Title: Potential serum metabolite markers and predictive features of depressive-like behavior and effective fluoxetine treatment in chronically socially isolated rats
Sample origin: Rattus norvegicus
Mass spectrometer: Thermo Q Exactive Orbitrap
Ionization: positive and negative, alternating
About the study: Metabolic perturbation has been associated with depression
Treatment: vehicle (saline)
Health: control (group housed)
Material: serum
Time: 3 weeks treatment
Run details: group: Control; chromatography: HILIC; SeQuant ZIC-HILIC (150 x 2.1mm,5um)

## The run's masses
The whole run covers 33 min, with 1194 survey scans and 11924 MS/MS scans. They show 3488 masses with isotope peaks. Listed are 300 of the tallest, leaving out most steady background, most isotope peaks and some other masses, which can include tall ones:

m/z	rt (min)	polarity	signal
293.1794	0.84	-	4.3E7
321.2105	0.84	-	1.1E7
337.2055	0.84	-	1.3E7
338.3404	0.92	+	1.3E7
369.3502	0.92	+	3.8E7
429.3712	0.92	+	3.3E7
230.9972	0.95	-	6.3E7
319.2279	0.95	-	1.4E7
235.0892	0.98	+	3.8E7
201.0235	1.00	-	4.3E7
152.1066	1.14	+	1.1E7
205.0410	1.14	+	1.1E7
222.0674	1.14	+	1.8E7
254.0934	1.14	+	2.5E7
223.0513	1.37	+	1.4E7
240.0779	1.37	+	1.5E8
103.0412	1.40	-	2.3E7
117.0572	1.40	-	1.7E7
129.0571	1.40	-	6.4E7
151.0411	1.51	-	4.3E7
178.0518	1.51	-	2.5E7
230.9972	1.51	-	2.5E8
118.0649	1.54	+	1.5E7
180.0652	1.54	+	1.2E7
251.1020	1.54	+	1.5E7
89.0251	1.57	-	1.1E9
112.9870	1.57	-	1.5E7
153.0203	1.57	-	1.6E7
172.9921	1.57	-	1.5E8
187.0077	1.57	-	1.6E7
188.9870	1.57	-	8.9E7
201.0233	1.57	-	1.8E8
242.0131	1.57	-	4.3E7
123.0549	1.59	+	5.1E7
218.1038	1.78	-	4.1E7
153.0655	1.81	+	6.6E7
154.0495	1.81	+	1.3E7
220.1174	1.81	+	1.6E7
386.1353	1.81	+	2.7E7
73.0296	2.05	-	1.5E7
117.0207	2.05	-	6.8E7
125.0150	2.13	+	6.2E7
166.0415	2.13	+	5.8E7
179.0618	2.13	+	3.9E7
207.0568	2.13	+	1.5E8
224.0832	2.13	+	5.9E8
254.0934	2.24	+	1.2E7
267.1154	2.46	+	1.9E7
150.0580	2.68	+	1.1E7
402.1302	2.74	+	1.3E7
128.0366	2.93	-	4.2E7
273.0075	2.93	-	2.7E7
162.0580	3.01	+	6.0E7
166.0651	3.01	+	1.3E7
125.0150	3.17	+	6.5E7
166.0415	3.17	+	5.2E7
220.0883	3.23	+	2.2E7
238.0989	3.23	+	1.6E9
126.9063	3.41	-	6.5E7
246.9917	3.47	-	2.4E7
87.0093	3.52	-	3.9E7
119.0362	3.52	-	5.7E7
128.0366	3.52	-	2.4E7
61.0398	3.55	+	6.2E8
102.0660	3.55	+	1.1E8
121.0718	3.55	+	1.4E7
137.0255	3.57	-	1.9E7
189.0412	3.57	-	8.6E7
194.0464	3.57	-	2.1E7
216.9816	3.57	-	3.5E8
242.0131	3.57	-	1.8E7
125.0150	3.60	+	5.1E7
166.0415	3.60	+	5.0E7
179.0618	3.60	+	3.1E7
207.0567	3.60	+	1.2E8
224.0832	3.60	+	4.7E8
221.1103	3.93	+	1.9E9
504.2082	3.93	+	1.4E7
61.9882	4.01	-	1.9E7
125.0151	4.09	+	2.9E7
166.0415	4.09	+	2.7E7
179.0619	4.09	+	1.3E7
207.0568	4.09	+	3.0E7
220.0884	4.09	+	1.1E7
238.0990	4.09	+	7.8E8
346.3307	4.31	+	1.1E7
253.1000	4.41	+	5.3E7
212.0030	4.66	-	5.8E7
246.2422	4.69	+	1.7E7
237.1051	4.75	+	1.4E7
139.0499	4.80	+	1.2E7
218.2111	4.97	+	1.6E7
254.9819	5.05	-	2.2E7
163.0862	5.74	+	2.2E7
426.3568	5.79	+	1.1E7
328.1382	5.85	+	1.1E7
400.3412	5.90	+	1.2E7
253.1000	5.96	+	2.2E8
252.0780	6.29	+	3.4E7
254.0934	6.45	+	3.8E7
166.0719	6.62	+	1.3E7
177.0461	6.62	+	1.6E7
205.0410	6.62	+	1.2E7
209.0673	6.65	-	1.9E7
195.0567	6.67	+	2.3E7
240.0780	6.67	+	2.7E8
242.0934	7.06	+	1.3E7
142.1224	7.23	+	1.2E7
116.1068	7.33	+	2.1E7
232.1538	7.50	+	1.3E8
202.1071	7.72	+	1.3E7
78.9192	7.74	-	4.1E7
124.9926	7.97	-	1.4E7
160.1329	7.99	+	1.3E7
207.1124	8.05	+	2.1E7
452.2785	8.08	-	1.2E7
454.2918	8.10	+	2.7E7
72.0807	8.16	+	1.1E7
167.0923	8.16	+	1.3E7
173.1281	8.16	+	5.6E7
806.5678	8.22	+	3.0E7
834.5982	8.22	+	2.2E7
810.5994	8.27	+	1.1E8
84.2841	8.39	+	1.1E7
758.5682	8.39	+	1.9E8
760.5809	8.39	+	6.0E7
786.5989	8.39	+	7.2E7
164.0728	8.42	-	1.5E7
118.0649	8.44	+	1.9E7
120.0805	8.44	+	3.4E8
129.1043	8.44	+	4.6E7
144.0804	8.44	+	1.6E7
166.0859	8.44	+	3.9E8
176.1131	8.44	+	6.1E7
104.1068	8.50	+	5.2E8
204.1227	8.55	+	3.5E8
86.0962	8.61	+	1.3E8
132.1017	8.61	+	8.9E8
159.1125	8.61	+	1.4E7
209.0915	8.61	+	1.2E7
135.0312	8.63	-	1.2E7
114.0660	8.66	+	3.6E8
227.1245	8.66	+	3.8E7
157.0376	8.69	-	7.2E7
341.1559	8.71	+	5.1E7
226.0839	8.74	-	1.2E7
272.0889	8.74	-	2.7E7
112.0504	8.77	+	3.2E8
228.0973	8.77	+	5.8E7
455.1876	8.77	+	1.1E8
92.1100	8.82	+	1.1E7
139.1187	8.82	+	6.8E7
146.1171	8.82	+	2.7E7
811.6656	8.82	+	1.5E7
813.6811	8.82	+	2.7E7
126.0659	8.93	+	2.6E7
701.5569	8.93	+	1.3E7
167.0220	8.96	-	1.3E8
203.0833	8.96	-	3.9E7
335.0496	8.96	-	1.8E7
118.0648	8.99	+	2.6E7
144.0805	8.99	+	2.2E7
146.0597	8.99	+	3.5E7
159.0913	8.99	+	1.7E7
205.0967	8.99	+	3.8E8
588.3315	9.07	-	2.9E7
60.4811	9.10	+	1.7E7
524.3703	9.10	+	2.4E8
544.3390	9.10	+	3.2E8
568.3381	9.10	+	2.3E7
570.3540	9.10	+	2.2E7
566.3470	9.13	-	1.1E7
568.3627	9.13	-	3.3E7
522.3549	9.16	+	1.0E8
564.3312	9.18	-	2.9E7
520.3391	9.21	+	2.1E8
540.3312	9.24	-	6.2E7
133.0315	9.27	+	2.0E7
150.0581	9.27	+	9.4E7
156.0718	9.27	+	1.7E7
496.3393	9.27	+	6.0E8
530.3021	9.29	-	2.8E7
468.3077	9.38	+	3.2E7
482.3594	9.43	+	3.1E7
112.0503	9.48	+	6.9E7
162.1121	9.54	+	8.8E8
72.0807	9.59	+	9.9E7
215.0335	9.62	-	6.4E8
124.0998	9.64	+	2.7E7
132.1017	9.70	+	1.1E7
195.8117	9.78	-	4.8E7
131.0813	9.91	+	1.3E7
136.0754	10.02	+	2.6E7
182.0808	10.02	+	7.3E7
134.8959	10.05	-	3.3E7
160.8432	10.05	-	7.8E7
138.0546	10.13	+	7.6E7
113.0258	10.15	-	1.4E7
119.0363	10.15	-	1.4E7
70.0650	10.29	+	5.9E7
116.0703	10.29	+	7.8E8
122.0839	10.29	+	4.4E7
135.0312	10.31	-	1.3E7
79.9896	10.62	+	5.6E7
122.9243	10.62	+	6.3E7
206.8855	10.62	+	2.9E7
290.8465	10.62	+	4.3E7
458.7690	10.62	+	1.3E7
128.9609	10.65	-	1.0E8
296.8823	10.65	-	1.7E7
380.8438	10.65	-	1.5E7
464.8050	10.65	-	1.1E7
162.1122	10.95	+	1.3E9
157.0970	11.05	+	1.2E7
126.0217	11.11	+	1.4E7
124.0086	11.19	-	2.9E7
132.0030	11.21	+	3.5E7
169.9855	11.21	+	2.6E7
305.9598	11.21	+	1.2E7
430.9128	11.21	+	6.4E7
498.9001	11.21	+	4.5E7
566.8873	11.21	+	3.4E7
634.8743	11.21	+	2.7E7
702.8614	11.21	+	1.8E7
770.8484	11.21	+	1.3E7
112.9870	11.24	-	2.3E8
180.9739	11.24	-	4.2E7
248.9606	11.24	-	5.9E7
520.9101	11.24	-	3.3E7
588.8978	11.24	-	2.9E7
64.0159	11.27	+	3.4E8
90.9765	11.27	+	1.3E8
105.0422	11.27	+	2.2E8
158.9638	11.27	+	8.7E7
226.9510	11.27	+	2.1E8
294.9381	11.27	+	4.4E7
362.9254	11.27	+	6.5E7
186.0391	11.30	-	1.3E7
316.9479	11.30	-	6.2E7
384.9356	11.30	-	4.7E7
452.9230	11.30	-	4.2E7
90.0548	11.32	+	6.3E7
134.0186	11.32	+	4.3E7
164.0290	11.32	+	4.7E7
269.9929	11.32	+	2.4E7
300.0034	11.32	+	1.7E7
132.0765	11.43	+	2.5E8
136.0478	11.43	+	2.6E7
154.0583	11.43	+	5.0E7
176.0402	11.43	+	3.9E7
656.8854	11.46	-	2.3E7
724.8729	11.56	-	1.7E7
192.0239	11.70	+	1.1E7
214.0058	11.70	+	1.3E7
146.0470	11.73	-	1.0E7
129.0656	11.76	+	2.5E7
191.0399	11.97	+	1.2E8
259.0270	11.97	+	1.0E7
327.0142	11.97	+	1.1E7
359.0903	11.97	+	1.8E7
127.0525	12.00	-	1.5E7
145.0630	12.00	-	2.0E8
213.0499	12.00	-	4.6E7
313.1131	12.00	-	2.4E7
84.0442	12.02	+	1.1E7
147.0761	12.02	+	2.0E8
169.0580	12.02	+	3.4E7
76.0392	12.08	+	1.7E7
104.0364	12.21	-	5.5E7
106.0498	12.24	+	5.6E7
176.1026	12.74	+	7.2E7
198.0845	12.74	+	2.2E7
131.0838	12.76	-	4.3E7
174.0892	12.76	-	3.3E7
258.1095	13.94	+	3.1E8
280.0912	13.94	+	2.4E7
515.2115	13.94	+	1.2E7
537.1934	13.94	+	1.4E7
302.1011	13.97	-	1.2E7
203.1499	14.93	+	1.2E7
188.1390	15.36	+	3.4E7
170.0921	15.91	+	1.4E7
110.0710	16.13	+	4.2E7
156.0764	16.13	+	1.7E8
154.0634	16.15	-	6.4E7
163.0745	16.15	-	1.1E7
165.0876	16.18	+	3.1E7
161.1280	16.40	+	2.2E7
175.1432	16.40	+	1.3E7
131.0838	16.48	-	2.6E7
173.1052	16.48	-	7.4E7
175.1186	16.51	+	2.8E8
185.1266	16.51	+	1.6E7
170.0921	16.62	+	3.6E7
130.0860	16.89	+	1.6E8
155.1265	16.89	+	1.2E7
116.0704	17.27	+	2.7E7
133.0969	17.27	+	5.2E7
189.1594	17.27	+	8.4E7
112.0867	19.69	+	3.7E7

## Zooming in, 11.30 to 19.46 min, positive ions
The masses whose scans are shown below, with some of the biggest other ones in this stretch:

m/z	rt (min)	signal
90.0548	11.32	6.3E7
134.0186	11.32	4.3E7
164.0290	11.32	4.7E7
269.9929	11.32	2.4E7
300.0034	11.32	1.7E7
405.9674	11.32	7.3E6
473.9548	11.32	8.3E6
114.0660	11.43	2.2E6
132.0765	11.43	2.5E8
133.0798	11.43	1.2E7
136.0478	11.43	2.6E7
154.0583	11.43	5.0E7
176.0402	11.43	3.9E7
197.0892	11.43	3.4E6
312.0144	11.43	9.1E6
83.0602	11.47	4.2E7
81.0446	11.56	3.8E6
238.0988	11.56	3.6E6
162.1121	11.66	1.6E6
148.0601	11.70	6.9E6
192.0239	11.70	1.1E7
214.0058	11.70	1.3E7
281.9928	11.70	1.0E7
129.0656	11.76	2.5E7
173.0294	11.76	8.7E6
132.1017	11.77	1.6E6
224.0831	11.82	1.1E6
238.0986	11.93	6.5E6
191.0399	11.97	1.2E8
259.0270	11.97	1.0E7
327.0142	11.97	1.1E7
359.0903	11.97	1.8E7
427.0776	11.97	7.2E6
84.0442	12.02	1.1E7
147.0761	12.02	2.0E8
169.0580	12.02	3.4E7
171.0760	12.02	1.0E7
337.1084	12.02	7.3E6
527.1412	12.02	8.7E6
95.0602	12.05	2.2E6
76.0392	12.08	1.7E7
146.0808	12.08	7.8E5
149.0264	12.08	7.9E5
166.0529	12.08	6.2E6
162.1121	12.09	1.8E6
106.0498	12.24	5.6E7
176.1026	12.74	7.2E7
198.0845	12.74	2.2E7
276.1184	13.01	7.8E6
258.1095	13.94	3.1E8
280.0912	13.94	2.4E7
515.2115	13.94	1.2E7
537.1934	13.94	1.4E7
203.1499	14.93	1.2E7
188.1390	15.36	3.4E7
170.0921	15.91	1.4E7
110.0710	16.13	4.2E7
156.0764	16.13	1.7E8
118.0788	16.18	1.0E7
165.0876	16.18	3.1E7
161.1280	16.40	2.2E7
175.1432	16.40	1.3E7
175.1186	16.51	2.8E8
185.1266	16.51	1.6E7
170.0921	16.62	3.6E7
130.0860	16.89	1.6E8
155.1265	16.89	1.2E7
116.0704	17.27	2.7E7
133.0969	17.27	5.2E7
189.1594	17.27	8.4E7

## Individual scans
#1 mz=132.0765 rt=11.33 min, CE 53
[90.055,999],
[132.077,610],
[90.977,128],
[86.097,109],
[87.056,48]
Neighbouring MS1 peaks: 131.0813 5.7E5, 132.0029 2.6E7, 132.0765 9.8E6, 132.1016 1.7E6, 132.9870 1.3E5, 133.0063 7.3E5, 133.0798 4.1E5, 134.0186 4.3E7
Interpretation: Neutral formula C4H9N3O2 ([M+H]+); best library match Creatine, SMILES OC(=O)CN(C)C(=N)N. Belongs to Carboxylic acids and derivatives.
Assigned peaks:
  87.056 C3H7N2O+ (CH3NO lost)
  90.055 C3H8NO2+ (CH2N2 lost)
  132.077 precursor

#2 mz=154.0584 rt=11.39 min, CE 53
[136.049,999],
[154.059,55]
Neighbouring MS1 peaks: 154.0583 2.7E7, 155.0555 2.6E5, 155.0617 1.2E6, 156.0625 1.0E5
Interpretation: Appears at about the same time as scan 1, and together they fit one molecule, C4H9N3O2, as [M+H]+ there and [M+Na]+ here. [M+Na]+ of C4H9N3O2, probably Creatine, CN(CC(=O)O)C(=N)N. (p = 0.75).
Possible structures for C4H9N3O2 [M+Na]+ (probability):
  Creatine, CN(CC(=O)O)C(=N)N: 75%
  2-carbamimidamidopropanoic acid, CC(NC(=N)N)C(=O)O: 6%
  not listed: 19%
Assigned peaks:
  136.049 C4H7N3NaO+ (H2O lost)
  154.059 precursor

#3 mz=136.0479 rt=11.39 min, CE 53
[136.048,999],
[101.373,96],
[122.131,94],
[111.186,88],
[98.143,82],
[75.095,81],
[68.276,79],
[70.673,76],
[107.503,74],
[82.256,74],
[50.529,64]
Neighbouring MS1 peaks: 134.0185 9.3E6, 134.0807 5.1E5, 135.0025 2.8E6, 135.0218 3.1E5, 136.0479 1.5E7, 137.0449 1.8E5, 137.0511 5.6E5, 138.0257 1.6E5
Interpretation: Ion formula C4H7N3NaO+; adduct and structure open. This ion alone may not settle the call.

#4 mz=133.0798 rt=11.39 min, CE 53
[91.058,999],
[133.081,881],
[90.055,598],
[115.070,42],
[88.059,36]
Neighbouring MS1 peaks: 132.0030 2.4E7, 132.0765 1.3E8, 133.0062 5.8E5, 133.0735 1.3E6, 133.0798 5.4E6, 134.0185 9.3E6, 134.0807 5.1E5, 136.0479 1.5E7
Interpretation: Ion formula C4H10N3O2+; adduct and structure open. The selected precursor is its M+1 isotope peak.

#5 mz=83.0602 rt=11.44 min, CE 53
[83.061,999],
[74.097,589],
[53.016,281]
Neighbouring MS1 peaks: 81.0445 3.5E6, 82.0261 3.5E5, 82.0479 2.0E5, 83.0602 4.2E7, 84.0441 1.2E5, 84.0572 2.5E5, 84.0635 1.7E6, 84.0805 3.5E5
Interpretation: Best ion formula, uncertain: C4H7N2+. A better scan would help confirm this.

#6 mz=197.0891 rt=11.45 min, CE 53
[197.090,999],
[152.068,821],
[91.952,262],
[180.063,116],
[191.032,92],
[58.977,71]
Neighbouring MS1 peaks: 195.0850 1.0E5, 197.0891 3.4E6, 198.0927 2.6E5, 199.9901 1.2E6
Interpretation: Best ion formula, uncertain: C7H14N2NaO3+. (p = 0.84). Likely class: Carboxylic acids and derivatives.
Possible structures for C7H14N2O3 [M+Na]+ (probability):
  N-Alpha-Acetyl-Ornithine, CC(=O)NC(CCCN)C(=O)O: 12%
  N-epsilon-Formyl-L-lysine, NC(CCCCNC=O)C(=O)O: 5%
  not listed: 83%
Assigned peaks:
  152.068 C6H11NNaO2+ (CH3NO lost)
  180.063 C7H11NNaO3+ (NH3 lost)
  197.090 precursor

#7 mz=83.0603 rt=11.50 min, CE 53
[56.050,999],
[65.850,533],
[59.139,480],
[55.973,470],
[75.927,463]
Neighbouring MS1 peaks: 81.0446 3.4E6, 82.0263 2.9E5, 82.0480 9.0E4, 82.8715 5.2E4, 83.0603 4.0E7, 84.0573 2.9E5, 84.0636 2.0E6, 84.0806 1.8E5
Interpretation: Likely formula C4H6N2 ([M+H]+, ion C4H7N2+). Much of the strong signal is not assigned to this ion.

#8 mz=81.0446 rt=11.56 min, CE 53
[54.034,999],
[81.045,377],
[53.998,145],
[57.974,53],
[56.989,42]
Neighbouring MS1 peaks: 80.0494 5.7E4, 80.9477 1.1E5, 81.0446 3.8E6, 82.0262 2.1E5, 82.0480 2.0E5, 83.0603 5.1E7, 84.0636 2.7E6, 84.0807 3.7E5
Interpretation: Likely formula C4H4N2 ([M+H]+, ion C4H5N2+). (p = 0.77).
Possible structures for C4H4N2 [M+H]+ (probability):
  Pyrimidine, c1cncnc1: 37%
  Pyrazine, c1cnccn1: 28%
  Pyridazine, c1ccnnc1: 11%
  not listed: 24%
Assigned peaks:
  54.034 C3H4N+ (HCN lost)
  81.045 precursor

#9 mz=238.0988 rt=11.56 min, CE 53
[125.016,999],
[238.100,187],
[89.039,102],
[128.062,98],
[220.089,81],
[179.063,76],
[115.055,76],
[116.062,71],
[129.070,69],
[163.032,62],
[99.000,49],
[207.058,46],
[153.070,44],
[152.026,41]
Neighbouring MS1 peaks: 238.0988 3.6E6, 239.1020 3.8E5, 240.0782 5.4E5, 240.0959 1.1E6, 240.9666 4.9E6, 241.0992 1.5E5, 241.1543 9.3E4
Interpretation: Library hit: Ketamine; C13H16ClNO; [M+H]+; CNC1(c2ccccc2Cl)CCCCC1=O. (Benzenoids / Benzene and substituted derivatives).
Assigned peaks:
  89.039 C7H5+ (C6H12ClNO lost)
  99.000 C5H4Cl+ (C8H13NO lost)
  115.055 C9H7+ (C4H10ClNO lost)
  125.016 C7H6Cl+ chlorobenzyl
  129.070 C10H9+ (C3H8ClNO lost)
  152.026 C8H7ClN+ (C5H10O lost)
  163.032 C10H8Cl+ (C3H9NO lost)
  238.100 precursor

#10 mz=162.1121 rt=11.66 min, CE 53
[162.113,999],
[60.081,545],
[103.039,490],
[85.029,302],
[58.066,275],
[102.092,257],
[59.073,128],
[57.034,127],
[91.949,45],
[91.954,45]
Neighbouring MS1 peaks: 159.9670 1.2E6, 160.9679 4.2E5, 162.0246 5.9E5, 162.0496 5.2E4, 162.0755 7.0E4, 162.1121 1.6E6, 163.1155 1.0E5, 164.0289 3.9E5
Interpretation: Ion formula C7H16NO3+; adduct and structure open. (p = 1.00). Likely class: Organonitrogen compounds.
Assigned peaks:
  57.034 C3H5O+ (C4H11NO2 lost)
  58.066 C3H8N+ (C4H8O3 lost)
  60.081 C3H10N+ (C4H6O3 lost)
  85.029 C4H5O2+
  102.092 C5H12NO+ (C2H4O2 lost)
  103.039 C4H7O3+ (C3H9N lost)
  162.113 precursor

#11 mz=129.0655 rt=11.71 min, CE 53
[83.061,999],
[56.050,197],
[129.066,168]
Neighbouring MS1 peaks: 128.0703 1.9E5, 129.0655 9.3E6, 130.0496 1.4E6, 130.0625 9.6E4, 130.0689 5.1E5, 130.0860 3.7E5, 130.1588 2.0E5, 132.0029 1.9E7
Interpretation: Ion formula C5H9N2O2+; adduct and structure open. (p = 1.00). Likely class: Carboxylic acids and derivatives.
Assigned peaks:
  56.050 C3H6N+ (C2H3NO2 lost)
  83.061 C4H7N2+ (CH2O2 lost)
  129.066 precursor

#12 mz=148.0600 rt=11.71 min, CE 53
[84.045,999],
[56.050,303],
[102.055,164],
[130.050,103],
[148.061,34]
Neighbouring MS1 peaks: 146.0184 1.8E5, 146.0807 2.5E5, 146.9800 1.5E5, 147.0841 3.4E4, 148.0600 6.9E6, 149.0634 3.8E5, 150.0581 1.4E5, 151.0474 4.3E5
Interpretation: C5H9NO4, seen as [M+H]+; assigned to glutamic acid, NC(CCC(=O)O)C(=O)O. (p = 0.92). Likely class: Carboxylic acids and derivatives.
Possible structures for C5H9NO4 [M+H]+ (probability):
  glutamic acid, NC(CCC(=O)O)C(=O)O: 92%
  not listed: 8%
Assigned peaks:
  56.050 C3H6N+ (C2H4O4 lost)
  84.045 C4H6NO+ (CH2O2 + H2O lost)
  102.055 C4H8NO2+ (CH2O2 lost)
  130.050 C5H8NO3+ (H2O lost)
  148.061 precursor

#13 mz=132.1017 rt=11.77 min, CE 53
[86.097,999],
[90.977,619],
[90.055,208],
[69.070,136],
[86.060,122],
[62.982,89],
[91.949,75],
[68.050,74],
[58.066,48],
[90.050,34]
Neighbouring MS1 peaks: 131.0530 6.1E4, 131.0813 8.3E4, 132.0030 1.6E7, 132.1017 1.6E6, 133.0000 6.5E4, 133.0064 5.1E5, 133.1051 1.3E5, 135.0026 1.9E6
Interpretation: Likely formula C6H13NO2 ([M+H]+, ion C6H14NO2+). (p = 0.94). Likely class: Carboxylic acids and derivatives.
Possible structures for C6H13NO2 [M+H]+ (probability):
  Isoleucine, CCC(C)C(N)C(=O)O: 28%
  Leucine, CC(C)CC(N)C(=O)O: 8%
  Norleucine, CCCCC(N)C(=O)O: 6%
  not listed: 58%
Assigned peaks:
  58.066 C3H8N+ (C3H6O2 lost)
  68.050 C4H6N+
  69.070 C5H9+ (CH5NO2 lost)
  86.060 C4H8NO+ (C2H6O lost)
  86.097 C5H12N+ (CH2O2 lost)
  90.055 C3H8NO2+ (C3H6 lost)

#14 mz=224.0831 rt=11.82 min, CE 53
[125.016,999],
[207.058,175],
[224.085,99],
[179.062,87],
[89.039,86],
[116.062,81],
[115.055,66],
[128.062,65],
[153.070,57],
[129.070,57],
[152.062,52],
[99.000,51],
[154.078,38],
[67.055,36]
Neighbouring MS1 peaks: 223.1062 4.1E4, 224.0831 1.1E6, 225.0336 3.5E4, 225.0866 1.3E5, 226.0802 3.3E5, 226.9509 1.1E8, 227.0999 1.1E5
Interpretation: Ion formula C12H15ClNO+; adduct and structure open. (p = 1.00).
Assigned peaks:
  89.039 C7H5+ (C5H10ClNO lost)
  99.000 C5H4Cl+ (C7H11NO lost)
  115.055 C9H7+ (C3H8ClNO lost)
  125.016 C7H6Cl+ (C5H9NO lost)
  129.070 C10H9+ (C2H6ClNO lost)
  179.062 C11H12Cl+ (CH3NO lost)
  207.058 C12H12ClO+ (NH3 lost)
  224.085 precursor

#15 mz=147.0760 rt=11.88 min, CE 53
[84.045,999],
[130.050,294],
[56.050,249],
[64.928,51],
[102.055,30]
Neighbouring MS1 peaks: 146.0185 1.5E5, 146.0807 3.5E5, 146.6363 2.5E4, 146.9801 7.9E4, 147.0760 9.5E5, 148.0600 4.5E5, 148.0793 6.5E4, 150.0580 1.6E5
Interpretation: Putatively Glutamine (C5H10N2O3, [M+H]+): NC(=O)CCC(N)C(=O)O. Compound class: Organic acids and derivatives > Carboxylic acids and derivatives.
Assigned peaks:
  56.050 C3H6N+ (C2H5NO3 lost)
  84.045 C4H6NO+ (CH5NO2 lost)
  102.055 C4H8NO2+ (CH3NO lost)
  130.050 C5H8NO3+ (NH3 lost)

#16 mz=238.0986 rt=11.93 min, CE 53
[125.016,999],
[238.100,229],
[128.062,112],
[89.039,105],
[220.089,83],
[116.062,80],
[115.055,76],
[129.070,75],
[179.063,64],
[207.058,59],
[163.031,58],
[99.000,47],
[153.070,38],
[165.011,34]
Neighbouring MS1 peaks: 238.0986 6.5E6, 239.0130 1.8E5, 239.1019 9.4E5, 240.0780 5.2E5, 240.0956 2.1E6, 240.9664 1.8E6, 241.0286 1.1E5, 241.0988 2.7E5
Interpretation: Ketamine, C13H16ClNO, [M+H]+, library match (level 2). SMILES CNC1(c2ccccc2Cl)CCCCC1=O A positional isomer or stereoisomer could give the same spectrum. Belongs to Benzene and substituted derivatives.
Assigned peaks:
  89.039 C7H5+ (C6H12ClNO lost)
  99.000 C5H4Cl+ (C8H13NO lost)
  115.055 C9H7+ (C4H10ClNO lost)
  125.016 C7H6Cl+ chlorobenzyl
  128.062 C10H8+•
  129.070 C10H9+ (C3H8ClNO lost)
  163.031 C10H8Cl+ (C3H9NO lost)
  165.011 C9H6ClO+ (C4H11N lost)
  238.100 precursor

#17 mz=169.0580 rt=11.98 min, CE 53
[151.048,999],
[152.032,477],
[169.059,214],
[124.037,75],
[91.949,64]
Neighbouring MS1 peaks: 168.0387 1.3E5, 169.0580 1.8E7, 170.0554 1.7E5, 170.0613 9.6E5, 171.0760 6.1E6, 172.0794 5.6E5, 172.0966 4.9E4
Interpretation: Appears at about the same time as scan 15, and the two masses fit one molecule, C5H10N2O3, as [M+H]+ there and [M+Na]+ here. C5H10N2O3, seen as [M+Na]+; assigned to Glutamine, NC(=O)CCC(N)C(=O)O. (p = 0.94).
Possible structures for C5H10N2O3 [M+Na]+ (probability):
  Glutamine, NC(=O)CCC(N)C(=O)O: 94%
  not listed: 6%
Assigned peaks:
  124.037 C4H7NNaO2+ (CH3NO lost)
  151.048 C5H8N2NaO2+ (H2O lost)
  152.032 C5H7NNaO3+ (NH3 lost)
  169.059 precursor

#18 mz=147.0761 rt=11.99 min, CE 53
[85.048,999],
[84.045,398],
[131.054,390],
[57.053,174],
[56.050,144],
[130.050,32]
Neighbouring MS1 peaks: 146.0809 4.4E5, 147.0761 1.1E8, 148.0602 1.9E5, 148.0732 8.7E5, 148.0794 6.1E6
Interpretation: Ion formula C5H11N2O3+; adduct and structure open. Much of the strong signal is not assigned to this ion.

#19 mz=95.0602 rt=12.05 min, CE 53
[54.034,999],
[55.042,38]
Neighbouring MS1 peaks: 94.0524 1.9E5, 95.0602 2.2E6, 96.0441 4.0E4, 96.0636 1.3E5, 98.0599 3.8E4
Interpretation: Ion formula C5H7N2+; adduct and structure open. (p = 1.00).
Assigned peaks:
  54.034 C3H4N+ (C2H3N lost)

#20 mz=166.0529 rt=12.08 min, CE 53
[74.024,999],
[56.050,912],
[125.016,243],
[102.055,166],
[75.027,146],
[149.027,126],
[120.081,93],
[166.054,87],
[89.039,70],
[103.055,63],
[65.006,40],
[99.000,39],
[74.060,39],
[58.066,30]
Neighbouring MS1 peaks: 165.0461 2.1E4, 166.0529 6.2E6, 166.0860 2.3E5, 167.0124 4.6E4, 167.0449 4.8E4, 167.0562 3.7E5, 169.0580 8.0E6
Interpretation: Level 2: Methionine sulfoxide | C5H11NO3S | [M+H]+ | C[S+]([O-])CCC(N)C(=O)O. (Organic acids and derivatives / Carboxylic acids and derivatives).
Assigned peaks:
  56.050 C3H6N+ (C2H6O3S lost)
  58.066 C3H8N+ (C2H4O3S lost)
  65.006 CH5OS+ (C4H7NO2 lost)
  74.024 C2H4NO2+ (C3H8OS lost)
  74.060 C3H8NO+ (C2H4O2S lost)
  102.055 C4H8NO2+ (*CCC(N)C(=O)O)
  149.027 C5H9O3S+ (NH3 lost)
  166.054 precursor

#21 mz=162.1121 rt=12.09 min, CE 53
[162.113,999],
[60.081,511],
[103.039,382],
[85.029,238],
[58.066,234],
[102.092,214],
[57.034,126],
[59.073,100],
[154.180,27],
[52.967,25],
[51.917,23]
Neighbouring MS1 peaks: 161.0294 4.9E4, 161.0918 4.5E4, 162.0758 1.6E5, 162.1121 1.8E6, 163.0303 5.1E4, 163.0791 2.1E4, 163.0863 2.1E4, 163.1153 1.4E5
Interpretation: Ion formula C7H16NO3+; adduct and structure open. (p = 1.00).
Assigned peaks:
  57.034 C3H5O+ (C4H11NO2 lost)
  58.066 C3H8N+ (C4H8O3 lost)
  60.081 C3H10N+ (C4H6O3 lost)
  85.029 C4H5O2+
  102.092 C5H12NO+ (C2H4O2 lost)
  103.039 C4H7O3+ (C3H9N lost)
  162.113 precursor

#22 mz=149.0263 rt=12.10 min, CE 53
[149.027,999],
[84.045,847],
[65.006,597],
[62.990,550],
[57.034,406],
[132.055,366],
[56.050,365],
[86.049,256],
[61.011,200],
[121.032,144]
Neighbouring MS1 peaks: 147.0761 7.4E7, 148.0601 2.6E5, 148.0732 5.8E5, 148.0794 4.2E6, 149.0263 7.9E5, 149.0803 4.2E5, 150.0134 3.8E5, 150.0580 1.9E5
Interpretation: Comes out with scan 20, and together they fit one molecule, C5H11NO3S, as [M+H]+ there and [M+H-NH3]+ here. So this ion is probably C5H9O3S+.
Assigned peaks:
  57.034 C3H5O+ (C2H4O2S lost)
  61.011 C2H5S+ (C3H4O3 lost)
  62.990 CH3OS+ (C4H6O2 lost)
  65.006 CH5OS+ (C4H4O2 lost)
  121.032 C4H9O2S+ (CO lost)
  149.027 precursor

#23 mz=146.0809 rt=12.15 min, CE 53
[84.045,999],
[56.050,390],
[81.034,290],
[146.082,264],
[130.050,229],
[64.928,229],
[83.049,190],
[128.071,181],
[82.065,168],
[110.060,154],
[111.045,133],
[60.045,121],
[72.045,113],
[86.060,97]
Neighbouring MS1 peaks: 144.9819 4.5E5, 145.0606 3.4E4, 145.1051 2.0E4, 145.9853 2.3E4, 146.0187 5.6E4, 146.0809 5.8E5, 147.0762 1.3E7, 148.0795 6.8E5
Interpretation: Ion formula C6H12NO3+; adduct and structure open. (p = 0.98).
Possible structures (probability):
  Fucosamine, CC1OC(O)C(N)C(O)C1O as [M+H-H2O]+: 13%
  NC1COC2C(O)COC12 as [M+H]+: 6%
  Mycosamine, CC(O)C(O)C(N)C(O)C=O as [M+H-H2O]+: 3%
  2-amino-2,3-dideoxy-glucoyranose, NC1CC(O)C(CO)OC1O as [M+H-H2O]+: 3%
  not listed: 75%
Assigned peaks:
  56.050 C3H6N+ (C3H6O3 lost)
  60.045 C2H6NO+ (C4H6O2 lost)
  72.045 C3H6NO+ (C3H6O2 lost)
  81.034 C5H5O+
  82.065 C5H8N+ (CH2O2 + H2O lost)
  83.049 C5H7O+ (CH5NO2 lost)
  84.045 C4H6NO+ (C2H6O2 lost)
  86.060 C4H8NO+ (C2H4O2 lost)
  110.060 C6H8NO+ (2 H2O lost)
  111.045 C6H7O2+ (H2O + NH3 lost)
  128.071 C6H10NO2+ (H2O lost)
  130.050 C5H8NO3+ (CH4 lost)
  146.082 precursor

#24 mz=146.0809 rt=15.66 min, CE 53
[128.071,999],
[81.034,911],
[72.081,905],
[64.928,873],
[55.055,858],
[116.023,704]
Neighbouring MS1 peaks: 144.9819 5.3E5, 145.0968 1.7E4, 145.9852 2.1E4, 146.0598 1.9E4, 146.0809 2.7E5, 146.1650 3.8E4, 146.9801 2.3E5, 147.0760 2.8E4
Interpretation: Likely formula C6H11NO3 ([M+H]+, ion C6H12NO3+). (p = 0.93).
Possible structures for C6H11NO3 [M+H]+ (probability):
  3-amino-4-methyl-2-oxopentanoic acid, CC(C)C(N)C(=O)C(=O)O: 10%
  2-formamido-3-methylbutanoic acid, CC(C)C(NC=O)C(=O)O: 4%
  not listed: 86%
Assigned peaks:
  55.055 C4H7+ (C2H5NO3 lost)
  72.081 C4H10N+ (C2H2O3 lost)
  81.034 C5H5O+
  128.071 C6H10NO2+ (H2O lost)

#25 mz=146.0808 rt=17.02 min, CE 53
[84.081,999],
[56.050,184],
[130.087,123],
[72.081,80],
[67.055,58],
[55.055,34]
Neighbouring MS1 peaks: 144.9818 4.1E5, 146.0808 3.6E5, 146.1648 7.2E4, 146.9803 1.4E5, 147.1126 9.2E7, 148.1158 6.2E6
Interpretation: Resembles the [M+H]+ spectrum of 1-acetylpiperidine-2-carboxylic acid (CC(=O)N1CCCCC1C(=O)O, m/z 172.0968); the precursor differs by -C2H2. That gives C6H11NO3 ([M+H]+). Likely change: C2H2 fewer. The scaffold is a hypothesis.
Assigned peaks:
  55.055 C4H7+ (C2H5NO3 lost)
  56.050 C3H6N+ (C3H6O3 lost)
  67.055 C5H7+ (CH5NO3 lost)
  84.081 C5H10N+ (CH2O3 lost)

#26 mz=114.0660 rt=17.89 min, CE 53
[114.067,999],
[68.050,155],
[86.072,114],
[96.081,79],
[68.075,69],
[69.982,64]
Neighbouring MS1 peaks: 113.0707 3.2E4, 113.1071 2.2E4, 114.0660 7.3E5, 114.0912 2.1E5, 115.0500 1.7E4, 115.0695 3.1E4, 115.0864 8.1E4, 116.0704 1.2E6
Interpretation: Ion formula C4H8N3O+; adduct and structure open.

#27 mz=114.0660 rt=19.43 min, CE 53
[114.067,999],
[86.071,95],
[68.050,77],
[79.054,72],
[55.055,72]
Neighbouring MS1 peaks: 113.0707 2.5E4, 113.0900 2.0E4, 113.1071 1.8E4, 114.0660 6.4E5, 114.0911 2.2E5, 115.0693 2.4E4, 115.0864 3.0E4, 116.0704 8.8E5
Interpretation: Likely formula C4H7N3O ([M+H]+, ion C4H8N3O+).

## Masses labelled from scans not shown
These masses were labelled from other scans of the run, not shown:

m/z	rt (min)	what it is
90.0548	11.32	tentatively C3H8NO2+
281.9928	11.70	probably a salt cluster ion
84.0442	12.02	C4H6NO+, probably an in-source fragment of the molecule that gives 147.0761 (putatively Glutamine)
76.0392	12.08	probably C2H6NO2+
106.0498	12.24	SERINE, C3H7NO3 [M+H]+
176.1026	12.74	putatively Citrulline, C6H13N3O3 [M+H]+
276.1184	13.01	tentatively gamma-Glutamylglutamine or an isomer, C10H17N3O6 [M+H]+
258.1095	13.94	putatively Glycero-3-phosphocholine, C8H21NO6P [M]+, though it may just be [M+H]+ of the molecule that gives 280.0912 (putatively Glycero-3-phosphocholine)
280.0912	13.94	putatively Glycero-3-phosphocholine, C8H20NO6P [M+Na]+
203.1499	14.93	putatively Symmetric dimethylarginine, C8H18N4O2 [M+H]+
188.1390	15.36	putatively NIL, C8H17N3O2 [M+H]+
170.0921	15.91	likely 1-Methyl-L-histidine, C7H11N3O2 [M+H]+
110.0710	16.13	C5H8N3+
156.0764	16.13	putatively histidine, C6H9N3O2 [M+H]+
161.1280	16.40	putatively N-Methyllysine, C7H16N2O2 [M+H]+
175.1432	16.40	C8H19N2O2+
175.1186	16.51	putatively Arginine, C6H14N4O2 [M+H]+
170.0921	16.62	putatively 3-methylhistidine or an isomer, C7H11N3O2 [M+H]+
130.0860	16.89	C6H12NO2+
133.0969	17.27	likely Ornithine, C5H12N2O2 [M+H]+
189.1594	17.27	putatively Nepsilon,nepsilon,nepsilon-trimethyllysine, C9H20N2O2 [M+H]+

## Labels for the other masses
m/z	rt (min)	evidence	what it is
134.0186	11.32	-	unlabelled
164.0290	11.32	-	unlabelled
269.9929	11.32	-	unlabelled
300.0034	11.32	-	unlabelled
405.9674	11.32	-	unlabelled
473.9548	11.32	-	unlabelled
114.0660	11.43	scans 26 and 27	probably C4H7N3O [M+H]+
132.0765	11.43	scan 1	putatively Creatine, C4H9N3O2 [M+H]+
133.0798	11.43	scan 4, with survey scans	probably an isotope peak of 132.0765
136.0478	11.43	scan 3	probably C4H7N3NaO+
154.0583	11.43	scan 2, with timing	probably [M+Na]+ of the molecule that gives 132.0765 (putatively Creatine)
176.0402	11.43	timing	probably [M+2Na-H]+ of the molecule that gives 132.0765 (putatively Creatine)
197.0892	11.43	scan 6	tentatively C7H14N2NaO3+
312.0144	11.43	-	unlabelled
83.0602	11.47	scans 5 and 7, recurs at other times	probably C4H6N2 [M+H]+ (the spectrum may be mixed) (perhaps background, or a peak's tail)
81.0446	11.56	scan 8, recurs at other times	probably C4H4N2 [M+H]+ (perhaps background, or a peak's tail)
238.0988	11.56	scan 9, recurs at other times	putatively Ketamine, C13H16ClNO [M+H]+ (perhaps background, or a peak's tail)
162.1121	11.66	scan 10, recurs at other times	C7H16NO3+ (perhaps background, or a peak's tail)
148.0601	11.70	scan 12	glutamic acid, C5H9NO4 [M+H]+
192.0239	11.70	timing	probably [M+2Na-H]+ of the molecule that gives 148.0601 (glutamic acid)
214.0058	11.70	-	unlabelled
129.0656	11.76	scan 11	C5H9N2O2+
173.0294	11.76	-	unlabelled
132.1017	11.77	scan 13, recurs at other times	probably C6H13NO2 [M+H]+ (perhaps background, or a peak's tail)
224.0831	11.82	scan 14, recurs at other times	C12H15ClNO+ (perhaps background, or a peak's tail)
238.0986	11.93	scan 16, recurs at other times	putatively Ketamine, C13H16ClNO [M+H]+ (perhaps background, or a peak's tail)
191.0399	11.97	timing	probably [M+2Na-H]+ of the molecule that gives 147.0761 (putatively Glutamine)
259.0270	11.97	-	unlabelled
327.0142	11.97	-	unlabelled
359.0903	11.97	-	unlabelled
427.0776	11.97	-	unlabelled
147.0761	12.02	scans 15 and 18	putatively Glutamine, C5H10N2O3 [M+H]+
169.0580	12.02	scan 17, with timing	probably [M+Na]+ of the molecule that gives 147.0761 (putatively Glutamine)
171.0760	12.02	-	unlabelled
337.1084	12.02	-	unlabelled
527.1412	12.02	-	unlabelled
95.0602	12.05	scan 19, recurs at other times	C5H7N2+ (perhaps background, or a peak's tail)
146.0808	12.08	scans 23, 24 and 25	probably C6H11NO3 [M+H]+
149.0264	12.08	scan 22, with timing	probably [M+H-NH3]+ of the molecule that gives 166.0529 (putatively Methionine sulfoxide)
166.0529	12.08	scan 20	putatively Methionine sulfoxide, C5H11NO3S [M+H]+
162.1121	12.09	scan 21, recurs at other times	C7H16NO3+ (perhaps background, or a peak's tail)
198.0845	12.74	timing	probably [M+Na]+ of the molecule that gives 176.1026 (putatively Citrulline)
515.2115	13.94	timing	probably [2M+H]+ of the molecule that gives 280.0912 (putatively Glycero-3-phosphocholine)
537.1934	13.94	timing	probably [2M+Na]+ of the molecule that gives 280.0912 (putatively Glycero-3-phosphocholine)
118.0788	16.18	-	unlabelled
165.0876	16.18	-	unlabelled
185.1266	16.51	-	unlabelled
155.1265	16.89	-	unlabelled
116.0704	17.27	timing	probably [M+H-NH3]+ of the molecule that gives 133.0969 (likely Ornithine)

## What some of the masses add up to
- At 11.43 min, 3 masses probably come from one molecule, putatively Creatine (C4H9N3O2): 132.0765 [M+H]+, 154.0583 [M+Na]+ and 176.0402 [M+2Na-H]+.
- At 11.70 min, 2 masses probably come from one molecule, glutamic acid (C5H9NO4): 148.0601 [M+H]+ and 192.0239 [M+2Na-H]+.
- At 12.02 min, 4 masses probably come from one molecule, putatively Glutamine (C5H10N2O3): 147.0761 [M+H]+, 169.0580 [M+Na]+, 191.0399 [M+2Na-H]+ and 84.0442 fragment.
- At 12.08 min, 2 masses probably come from one molecule, putatively Methionine sulfoxide (C5H11NO3S): 166.0529 [M+H]+ and 149.0264 [M+H-NH3]+.
- At 12.74 min, 2 masses probably come from one molecule, putatively Citrulline (C6H13N3O3): 176.1026 [M+H]+ and 198.0845 [M+Na]+.
- At 13.94 min, 3 masses probably come from one molecule, putatively Glycero-3-phosphocholine (C8H20NO6P): 280.0912 [M+Na]+, 515.2115 [2M+H]+ and 537.1934 [2M+Na]+.
- At 17.27 min, 2 masses probably come from one molecule, likely Ornithine (C5H12N2O2): 133.0969 [M+H]+ and 116.0704 [M+H-NH3]+.